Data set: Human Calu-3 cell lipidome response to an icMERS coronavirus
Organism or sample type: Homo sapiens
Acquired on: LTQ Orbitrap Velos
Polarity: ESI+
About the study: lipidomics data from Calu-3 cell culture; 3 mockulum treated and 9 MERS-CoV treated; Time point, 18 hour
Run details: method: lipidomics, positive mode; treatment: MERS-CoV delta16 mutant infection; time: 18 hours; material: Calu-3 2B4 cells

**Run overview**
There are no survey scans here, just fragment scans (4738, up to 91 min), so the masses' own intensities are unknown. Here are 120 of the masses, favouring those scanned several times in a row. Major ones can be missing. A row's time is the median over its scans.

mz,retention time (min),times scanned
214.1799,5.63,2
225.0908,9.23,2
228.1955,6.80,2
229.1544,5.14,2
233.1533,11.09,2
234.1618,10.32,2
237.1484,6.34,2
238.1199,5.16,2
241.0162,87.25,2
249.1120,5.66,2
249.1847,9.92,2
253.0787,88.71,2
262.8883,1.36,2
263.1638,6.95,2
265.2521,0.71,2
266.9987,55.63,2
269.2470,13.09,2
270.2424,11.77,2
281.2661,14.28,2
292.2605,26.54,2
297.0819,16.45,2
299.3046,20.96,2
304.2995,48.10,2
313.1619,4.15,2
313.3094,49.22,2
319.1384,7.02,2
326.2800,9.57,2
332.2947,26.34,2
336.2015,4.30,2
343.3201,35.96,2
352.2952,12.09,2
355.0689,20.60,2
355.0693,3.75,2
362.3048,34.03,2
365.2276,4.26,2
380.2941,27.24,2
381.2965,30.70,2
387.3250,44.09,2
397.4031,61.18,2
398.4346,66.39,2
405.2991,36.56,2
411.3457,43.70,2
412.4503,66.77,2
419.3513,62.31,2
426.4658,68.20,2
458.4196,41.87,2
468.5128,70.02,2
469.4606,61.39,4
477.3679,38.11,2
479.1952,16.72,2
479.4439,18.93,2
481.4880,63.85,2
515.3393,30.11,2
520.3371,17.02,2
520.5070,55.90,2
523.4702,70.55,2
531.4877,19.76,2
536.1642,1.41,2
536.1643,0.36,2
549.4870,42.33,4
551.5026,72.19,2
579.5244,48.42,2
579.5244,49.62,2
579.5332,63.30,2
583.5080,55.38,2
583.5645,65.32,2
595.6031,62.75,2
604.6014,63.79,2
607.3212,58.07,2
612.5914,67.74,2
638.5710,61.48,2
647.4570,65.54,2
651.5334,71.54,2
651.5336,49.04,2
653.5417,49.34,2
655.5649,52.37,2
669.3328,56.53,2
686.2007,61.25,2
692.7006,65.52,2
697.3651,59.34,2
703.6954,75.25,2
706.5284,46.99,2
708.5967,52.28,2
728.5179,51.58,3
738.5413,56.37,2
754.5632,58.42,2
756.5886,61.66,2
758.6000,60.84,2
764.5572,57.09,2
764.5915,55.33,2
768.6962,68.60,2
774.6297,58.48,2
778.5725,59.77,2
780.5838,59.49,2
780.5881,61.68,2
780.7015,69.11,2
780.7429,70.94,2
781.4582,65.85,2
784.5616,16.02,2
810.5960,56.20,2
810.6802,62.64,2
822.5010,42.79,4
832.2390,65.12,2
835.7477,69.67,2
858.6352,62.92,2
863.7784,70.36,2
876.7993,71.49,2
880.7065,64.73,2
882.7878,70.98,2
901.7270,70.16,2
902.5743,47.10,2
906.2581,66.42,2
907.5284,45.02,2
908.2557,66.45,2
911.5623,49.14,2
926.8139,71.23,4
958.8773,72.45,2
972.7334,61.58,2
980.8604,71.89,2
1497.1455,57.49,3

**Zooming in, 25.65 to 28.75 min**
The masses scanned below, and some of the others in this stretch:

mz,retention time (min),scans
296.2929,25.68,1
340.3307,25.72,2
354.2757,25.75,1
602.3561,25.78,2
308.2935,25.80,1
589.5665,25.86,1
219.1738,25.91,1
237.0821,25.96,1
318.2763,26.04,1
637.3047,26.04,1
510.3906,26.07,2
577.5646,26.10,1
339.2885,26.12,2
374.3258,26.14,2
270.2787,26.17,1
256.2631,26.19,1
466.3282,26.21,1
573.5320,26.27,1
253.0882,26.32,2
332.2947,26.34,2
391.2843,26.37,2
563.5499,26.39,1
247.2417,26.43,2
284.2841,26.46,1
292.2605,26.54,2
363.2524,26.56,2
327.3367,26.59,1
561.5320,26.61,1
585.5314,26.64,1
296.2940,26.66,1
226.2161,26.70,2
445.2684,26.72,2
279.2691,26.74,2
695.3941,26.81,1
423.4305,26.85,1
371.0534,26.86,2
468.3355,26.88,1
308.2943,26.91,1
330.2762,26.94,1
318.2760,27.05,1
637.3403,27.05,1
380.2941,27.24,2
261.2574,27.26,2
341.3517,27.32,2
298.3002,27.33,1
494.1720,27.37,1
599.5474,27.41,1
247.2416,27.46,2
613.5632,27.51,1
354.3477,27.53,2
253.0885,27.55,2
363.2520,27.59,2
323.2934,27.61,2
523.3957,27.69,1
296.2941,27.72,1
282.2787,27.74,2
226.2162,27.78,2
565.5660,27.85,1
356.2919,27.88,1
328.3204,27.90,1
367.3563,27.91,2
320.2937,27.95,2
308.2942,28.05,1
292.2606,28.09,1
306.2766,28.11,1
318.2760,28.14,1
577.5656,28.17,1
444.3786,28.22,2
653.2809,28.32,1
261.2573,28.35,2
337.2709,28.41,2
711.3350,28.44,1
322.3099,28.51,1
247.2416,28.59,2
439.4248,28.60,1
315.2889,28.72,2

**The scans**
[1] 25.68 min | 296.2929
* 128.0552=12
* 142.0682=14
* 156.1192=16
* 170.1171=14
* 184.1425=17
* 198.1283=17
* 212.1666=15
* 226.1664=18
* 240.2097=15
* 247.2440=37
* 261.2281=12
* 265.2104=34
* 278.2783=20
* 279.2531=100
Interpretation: Best ion formula, uncertain: C19H38NO+. A better scan would help confirm this. Some main peaks are unassigned, so the spectrum may be mixed.

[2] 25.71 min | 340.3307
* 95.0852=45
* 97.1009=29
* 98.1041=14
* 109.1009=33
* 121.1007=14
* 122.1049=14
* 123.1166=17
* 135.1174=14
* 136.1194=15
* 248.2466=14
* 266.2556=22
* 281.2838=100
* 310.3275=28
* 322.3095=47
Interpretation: Small ions: 135.1174 C10H15+, 123.1166 C9H15+, 121.1007 C9H13+, 109.1009 C8H13+, 97.1009 C7H13+, 95.0852 C7H11+.

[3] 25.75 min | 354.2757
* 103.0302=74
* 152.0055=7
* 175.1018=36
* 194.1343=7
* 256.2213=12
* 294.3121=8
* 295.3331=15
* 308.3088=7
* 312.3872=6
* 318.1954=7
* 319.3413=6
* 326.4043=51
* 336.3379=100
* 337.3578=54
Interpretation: Best ion formula, uncertain: C22H37NNaO+. This ion alone may not settle the call. Some main peaks are unassigned, so the spectrum may be mixed.

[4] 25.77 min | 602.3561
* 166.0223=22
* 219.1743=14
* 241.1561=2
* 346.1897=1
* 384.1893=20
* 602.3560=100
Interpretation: [M+Na]+ of C34H49N3O5, probably Cn1c(=O)n(Cc2cc(C(C)(C)C)c(O)c(C(C)(C)C)c2)c(=O)n(Cc2cc(C(C)(C)C)c(O)c(C(C)(C)C)c2)c1=O. (p = 0.77).
Assigned peaks:
166.0223 C4H5N3NaO3+
219.1743 C15H23O+
241.1561 C15H22NaO+
384.1893 C19H27N3NaO4+
602.3560 C34H49N3NaO5+ (precursor)
Ranked candidates for C34H49N3O5 [M+Na]+:
Cn1c(=O)n(Cc2cc(C(C)(C)C)c(O)c(C(C)(C)C)c2)c(=O)n(Cc2cc(C(C)(C)C)c(O)c(C(C)(C)C)c2)c1=O (0.77)
none of these (0.23)

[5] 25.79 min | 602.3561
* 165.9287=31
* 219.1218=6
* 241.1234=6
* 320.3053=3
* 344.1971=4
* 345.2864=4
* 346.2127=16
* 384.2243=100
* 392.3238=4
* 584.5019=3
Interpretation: [M+Na]+ of C34H49N3O5, probably Cn1c(=O)n(Cc2cc(C(C)(C)C)c(O)c(C(C)(C)C)c2)c(=O)n(Cc2cc(C(C)(C)C)c(O)c(C(C)(C)C)c2)c1=O. A better scan would help confirm this. (p = 0.73).
Assigned peaks:
219.1218 C10H19O5+
345.2864 C20H38N2NaO+
384.2243 C20H31N3NaO3+
Ranked candidates for C34H49N3O5 [M+Na]+:
Cn1c(=O)n(Cc2cc(C(C)(C)C)c(O)c(C(C)(C)C)c2)c(=O)n(Cc2cc(C(C)(C)C)c(O)c(C(C)(C)C)c2)c1=O (0.73)
none of these (0.27)

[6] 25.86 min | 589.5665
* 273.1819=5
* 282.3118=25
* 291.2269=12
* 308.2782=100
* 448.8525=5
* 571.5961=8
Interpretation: Best ion formula, uncertain: C38H73N2O2+. A better scan would help confirm this. Some main peaks are unassigned, so the spectrum may be mixed.

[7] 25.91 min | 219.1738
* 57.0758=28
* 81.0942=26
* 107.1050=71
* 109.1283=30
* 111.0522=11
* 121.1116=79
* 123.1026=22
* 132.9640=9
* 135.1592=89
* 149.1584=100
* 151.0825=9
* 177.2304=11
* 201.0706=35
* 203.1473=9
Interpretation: Best ion formula, uncertain: C15H23O+. A better scan would help confirm this. Some main peaks are unassigned, so the spectrum may be mixed.

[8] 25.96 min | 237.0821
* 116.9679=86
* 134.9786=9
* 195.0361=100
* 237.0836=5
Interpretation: Reads as inorganic or metal-containing ion. (p = 0.93)

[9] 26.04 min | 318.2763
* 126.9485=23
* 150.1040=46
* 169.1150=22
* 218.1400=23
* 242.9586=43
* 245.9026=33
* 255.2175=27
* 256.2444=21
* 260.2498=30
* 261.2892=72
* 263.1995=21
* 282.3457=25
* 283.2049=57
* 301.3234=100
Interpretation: Best ion formula, uncertain: C19H37NNaO+. This ion alone may not settle the call. Some main peaks are unassigned, so the spectrum may be mixed.

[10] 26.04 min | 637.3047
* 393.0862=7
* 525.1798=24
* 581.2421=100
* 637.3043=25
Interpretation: Precursor loses C4H8 to 581.2421. Ranked ion formulas (unconfirmed): C29H49O15+, score 0.87. The first would be C29H48O15 as [M+H]+. Under C29H49O15+: assigned product ions: 581.2421 C25H41O15+, 525.1798 C21H33O15+, 393.0862 C11H21O15+.

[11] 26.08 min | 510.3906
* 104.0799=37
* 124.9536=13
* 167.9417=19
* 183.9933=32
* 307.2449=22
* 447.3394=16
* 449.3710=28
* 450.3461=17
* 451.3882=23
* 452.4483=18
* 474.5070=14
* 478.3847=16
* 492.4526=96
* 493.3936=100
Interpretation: Ion formula C26H57NO6P+; adduct and structure open. A better scan would help confirm this.

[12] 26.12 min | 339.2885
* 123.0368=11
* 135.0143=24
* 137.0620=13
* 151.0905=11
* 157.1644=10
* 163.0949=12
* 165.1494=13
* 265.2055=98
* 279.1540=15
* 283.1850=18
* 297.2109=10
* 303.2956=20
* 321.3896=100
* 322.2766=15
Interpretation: Ion formula C21H39O3+; adduct and structure open. A better scan would help confirm this. Some main peaks are unassigned, so the spectrum may be mixed.

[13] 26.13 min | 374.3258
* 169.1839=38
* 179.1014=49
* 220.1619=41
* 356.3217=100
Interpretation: Best ion formula, uncertain: C21H44NO4+.

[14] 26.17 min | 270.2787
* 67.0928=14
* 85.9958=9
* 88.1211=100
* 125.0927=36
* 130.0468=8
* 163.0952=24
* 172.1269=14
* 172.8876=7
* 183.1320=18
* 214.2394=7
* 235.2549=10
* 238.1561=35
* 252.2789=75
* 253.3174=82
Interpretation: Best ion formula, uncertain: C17H36NO+. Some main peaks are unassigned, so the spectrum may be mixed.

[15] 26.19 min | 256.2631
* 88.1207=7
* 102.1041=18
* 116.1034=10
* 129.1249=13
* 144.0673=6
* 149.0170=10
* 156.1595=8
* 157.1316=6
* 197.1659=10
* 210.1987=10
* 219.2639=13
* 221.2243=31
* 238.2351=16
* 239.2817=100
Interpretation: Best ion formula, uncertain: C16H34NO+. A better scan would help confirm this. Some main peaks are unassigned, so the spectrum may be mixed.

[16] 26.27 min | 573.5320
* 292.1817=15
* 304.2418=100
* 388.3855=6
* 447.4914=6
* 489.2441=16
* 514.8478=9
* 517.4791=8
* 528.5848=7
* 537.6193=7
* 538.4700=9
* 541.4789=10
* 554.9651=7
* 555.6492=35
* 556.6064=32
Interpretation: Best ion formula, uncertain: C35H70N2NaO2+. This ion alone may not settle the call.

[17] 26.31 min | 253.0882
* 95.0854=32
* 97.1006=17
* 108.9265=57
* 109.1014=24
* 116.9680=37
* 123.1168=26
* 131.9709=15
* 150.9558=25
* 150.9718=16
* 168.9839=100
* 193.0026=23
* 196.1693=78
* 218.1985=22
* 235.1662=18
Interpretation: Small ions: 123.1168 C9H15+, 109.1014 C8H13+, 97.1006 C7H13+, 95.0854 C7H11+.

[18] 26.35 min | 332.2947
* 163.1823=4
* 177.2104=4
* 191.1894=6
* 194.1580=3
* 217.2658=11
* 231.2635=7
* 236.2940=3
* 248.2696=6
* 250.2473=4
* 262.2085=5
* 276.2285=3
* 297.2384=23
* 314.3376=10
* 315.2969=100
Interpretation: Ion formula C22H38NO+; adduct and structure open. A better scan would help confirm this. Some main peaks are unassigned, so the spectrum may be mixed.

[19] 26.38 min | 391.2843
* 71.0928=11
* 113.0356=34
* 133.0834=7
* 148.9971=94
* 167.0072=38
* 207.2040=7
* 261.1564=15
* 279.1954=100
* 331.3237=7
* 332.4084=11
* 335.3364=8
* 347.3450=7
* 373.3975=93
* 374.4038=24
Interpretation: Best ion formula, uncertain: C24H39O4+. Some main peaks are unassigned, so the spectrum may be mixed.

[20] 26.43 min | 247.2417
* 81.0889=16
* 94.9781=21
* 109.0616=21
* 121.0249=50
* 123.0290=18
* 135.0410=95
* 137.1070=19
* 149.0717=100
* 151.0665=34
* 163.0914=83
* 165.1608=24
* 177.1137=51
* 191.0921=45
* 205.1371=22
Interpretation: Ion formula C18H31+; adduct and structure open. A better scan would help confirm this. Some main peaks are unassigned, so the spectrum may be mixed.

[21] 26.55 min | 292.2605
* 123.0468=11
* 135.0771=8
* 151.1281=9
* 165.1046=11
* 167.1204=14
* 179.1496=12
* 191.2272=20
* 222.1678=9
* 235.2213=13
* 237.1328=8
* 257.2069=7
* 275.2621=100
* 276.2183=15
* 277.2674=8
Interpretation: Best ion formula, uncertain: C17H35NNaO+. This ion alone may not settle the call. Some main peaks are unassigned, so the spectrum may be mixed.

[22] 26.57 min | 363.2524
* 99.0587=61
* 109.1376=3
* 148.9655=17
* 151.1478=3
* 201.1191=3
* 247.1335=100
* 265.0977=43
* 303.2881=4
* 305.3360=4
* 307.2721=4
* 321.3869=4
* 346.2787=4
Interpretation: Ion formula C22H35O4+; adduct and structure open. Some main peaks are unassigned, so the spectrum may be mixed.

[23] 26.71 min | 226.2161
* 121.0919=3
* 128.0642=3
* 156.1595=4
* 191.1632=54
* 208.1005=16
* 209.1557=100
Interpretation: Ion formula C14H28NO+; adduct and structure open. A better scan would help confirm this. Some main peaks are unassigned, so the spectrum may be mixed.

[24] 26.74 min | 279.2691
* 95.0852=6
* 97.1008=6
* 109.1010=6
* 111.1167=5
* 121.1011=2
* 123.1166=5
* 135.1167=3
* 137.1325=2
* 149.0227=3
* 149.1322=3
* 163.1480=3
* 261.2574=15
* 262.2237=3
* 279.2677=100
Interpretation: Tentatively the lipid FA 19:1 (C19H36O2, [M+H-H2O]+). (p = 0.52).
Assigned peaks:
95.0852 C7H11+ (C12H24O lost)
97.1008 C7H13+ (C12H22O lost)
109.1010 C8H13+ (C11H22O lost)
111.1167 C8H15+ (C11H20O lost)
121.1011 C9H13+ (C10H22O lost)
123.1166 C9H15+ (C10H20O lost)
135.1167 C10H15+ (C9H20O lost)
137.1325 C10H17+ (C9H18O lost)
149.1322 C11H17+ (C8H18O lost)
163.1480 C12H19+ (C7H16O lost)
261.2574 C19H33+ (H2O lost)
279.2677 C19H35O+ (precursor)

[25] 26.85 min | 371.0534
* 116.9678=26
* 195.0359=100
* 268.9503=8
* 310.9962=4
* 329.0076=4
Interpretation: Reads as metal adduct ion. (p = 0.78)

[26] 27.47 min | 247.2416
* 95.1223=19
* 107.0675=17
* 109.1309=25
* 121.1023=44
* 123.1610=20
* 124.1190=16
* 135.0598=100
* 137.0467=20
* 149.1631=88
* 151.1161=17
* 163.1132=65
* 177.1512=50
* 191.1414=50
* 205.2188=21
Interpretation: Ion formula C18H31+; adduct and structure open. A better scan would help confirm this. Some main peaks are unassigned, so the spectrum may be mixed.

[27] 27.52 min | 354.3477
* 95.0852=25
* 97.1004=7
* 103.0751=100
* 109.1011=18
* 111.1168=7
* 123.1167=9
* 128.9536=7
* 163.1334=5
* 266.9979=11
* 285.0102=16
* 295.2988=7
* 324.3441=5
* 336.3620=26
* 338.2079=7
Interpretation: Small ions: 123.1167 C9H15+, 111.1168 C8H15+, 109.1011 C8H13+, 103.0751 C5H11O2+, 97.1004 C7H13+, 95.0852 C7H11+.

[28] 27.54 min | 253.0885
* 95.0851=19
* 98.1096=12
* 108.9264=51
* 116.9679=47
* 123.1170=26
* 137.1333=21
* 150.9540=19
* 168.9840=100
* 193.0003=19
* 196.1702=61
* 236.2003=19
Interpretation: Small ions: 123.1170 C9H15+, 95.0851 C7H11+.

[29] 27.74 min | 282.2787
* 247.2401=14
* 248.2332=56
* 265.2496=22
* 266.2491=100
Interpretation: Ion formula C18H36NO+; adduct and structure open.

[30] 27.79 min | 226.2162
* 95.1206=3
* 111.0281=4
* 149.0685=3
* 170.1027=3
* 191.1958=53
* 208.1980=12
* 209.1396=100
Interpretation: Ion formula C14H28NO+; adduct and structure open. A better scan would help confirm this. Some main peaks are unassigned, so the spectrum may be mixed.

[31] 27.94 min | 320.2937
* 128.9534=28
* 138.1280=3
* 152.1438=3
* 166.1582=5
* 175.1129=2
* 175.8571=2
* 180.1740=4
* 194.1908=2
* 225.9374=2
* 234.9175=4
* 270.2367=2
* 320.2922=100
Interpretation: Small ions: 166.1582 C11H20N+, 152.1438 C10H18N+, 138.1280 C9H16N+.

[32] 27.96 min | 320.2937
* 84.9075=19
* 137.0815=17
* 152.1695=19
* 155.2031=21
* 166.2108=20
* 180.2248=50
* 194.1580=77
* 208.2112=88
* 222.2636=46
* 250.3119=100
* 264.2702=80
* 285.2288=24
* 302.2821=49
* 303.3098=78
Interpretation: Best ion formula, uncertain: C21H38NO+. Some main peaks are unassigned, so the spectrum may be mixed.

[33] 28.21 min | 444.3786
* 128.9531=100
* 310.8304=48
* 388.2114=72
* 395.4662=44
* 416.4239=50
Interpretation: Reads as siloxane background ion. A better scan would help confirm this. (p = 0.93)

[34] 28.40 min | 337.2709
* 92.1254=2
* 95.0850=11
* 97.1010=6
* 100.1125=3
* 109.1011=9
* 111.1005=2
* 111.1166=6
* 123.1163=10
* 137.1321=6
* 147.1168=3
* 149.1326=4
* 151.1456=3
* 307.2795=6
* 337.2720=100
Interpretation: Small ions: 137.1321 C10H17+, 123.1163 C9H15+, 111.1166 C8H15+, 109.1011 C8H13+, 100.1125 C6H14N+, 97.1010 C7H13+, 95.0850 C7H11+.

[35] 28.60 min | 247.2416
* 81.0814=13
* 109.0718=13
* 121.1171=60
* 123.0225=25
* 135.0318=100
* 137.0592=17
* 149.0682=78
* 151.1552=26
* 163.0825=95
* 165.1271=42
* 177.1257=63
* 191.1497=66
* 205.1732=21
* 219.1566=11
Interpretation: Ion formula C18H31+; adduct and structure open. A better scan would help confirm this. Some main peaks are unassigned, so the spectrum may be mixed.

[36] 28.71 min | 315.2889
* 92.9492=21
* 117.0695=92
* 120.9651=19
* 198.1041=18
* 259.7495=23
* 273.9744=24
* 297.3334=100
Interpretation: Best ion formula, uncertain: C19H39O3+. A better scan would help confirm this.

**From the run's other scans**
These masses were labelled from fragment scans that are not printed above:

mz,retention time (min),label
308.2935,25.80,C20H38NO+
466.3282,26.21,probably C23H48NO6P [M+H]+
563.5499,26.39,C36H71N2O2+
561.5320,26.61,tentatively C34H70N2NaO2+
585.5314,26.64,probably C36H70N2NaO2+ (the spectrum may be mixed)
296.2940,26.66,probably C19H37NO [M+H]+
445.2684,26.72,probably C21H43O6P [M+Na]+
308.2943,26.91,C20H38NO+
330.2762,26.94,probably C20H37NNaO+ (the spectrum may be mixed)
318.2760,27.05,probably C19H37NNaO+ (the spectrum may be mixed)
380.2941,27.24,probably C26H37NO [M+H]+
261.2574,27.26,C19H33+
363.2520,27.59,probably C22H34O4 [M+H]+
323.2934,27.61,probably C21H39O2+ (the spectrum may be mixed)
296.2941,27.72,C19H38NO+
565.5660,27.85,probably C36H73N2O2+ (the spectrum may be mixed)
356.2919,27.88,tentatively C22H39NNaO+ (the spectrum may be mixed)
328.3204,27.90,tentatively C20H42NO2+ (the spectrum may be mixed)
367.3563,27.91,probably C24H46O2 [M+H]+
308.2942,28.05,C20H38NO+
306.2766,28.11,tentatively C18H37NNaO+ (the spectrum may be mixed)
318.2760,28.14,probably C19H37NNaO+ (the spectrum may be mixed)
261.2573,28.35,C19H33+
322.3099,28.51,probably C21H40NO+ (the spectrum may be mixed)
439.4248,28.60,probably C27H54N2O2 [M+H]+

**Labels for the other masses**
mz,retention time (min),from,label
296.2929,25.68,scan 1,tentatively C19H38NO+ (the spectrum may be mixed)
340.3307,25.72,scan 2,no label
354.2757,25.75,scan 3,tentatively C22H37NNaO+ (the spectrum may be mixed)
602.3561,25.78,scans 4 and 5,"likely Cn1c(=O)n(Cc2cc(C(C)(C)C)c(O)c(C(C)(C)C)c2)c(=O)n(Cc2cc(C(C)(C)C)c(O)c(C(C)(C)C)c2)c1=O, C34H49N3O5 [M+Na]+, usually a lab contaminant"
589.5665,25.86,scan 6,tentatively C38H73N2O2+ (the spectrum may be mixed)
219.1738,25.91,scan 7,tentatively C15H23O+ (the spectrum may be mixed)
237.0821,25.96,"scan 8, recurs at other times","probably an inorganic or metal-containing ion (perhaps background, or a peak's tail)"
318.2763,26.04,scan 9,tentatively C19H37NNaO+ (the spectrum may be mixed)
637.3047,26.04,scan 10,no label
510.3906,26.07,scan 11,probably C26H57NO6P+
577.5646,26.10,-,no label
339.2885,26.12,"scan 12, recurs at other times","probably C21H39O3+ (the spectrum may be mixed) (perhaps background, or a peak's tail)"
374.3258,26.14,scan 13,tentatively C21H44NO4+
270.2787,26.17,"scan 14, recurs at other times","tentatively C17H36NO+ (the spectrum may be mixed) (perhaps background, or a peak's tail)"
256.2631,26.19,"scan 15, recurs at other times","tentatively C16H34NO+ (the spectrum may be mixed) (perhaps background, or a peak's tail)"
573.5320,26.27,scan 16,tentatively C35H70N2NaO2+
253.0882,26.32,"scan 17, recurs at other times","no label (perhaps background, or a peak's tail)"
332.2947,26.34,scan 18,probably C22H38NO+ (the spectrum may be mixed)
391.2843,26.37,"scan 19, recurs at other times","tentatively C24H39O4+ (the spectrum may be mixed) (perhaps background, or a peak's tail)"
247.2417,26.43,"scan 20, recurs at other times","probably C18H31+ (the spectrum may be mixed) (perhaps background, or a peak's tail)"
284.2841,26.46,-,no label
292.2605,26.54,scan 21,tentatively C17H35NNaO+ (the spectrum may be mixed)
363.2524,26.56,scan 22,probably C22H35O4+ (the spectrum may be mixed)
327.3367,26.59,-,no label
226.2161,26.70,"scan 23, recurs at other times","probably C14H28NO+ (the spectrum may be mixed) (perhaps background, or a peak's tail)"
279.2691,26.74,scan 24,"tentatively FA 19:1, C19H36O2 [M+H-H2O]+"
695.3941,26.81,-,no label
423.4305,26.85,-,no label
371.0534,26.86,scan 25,probably a metal adduct ion
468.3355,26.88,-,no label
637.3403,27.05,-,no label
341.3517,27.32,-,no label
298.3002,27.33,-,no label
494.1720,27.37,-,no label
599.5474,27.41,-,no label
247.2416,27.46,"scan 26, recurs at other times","probably C18H31+ (the spectrum may be mixed) (perhaps background, or a peak's tail)"
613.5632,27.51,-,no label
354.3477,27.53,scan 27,no label
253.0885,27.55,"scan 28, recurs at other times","no label (perhaps background, or a peak's tail)"
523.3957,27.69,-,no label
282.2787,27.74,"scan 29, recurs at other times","probably C18H36NO+ (perhaps background, or a peak's tail)"
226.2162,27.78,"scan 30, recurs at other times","probably C14H28NO+ (the spectrum may be mixed) (perhaps background, or a peak's tail)"
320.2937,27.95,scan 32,tentatively C21H38NO+ (the spectrum may be mixed)
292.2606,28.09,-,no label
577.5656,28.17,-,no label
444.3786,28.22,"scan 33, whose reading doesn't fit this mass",no label
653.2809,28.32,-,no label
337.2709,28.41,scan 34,no label
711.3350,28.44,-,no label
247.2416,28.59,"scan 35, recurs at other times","probably C18H31+ (the spectrum may be mixed) (perhaps background, or a peak's tail)"
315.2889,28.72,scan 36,tentatively C19H39O3+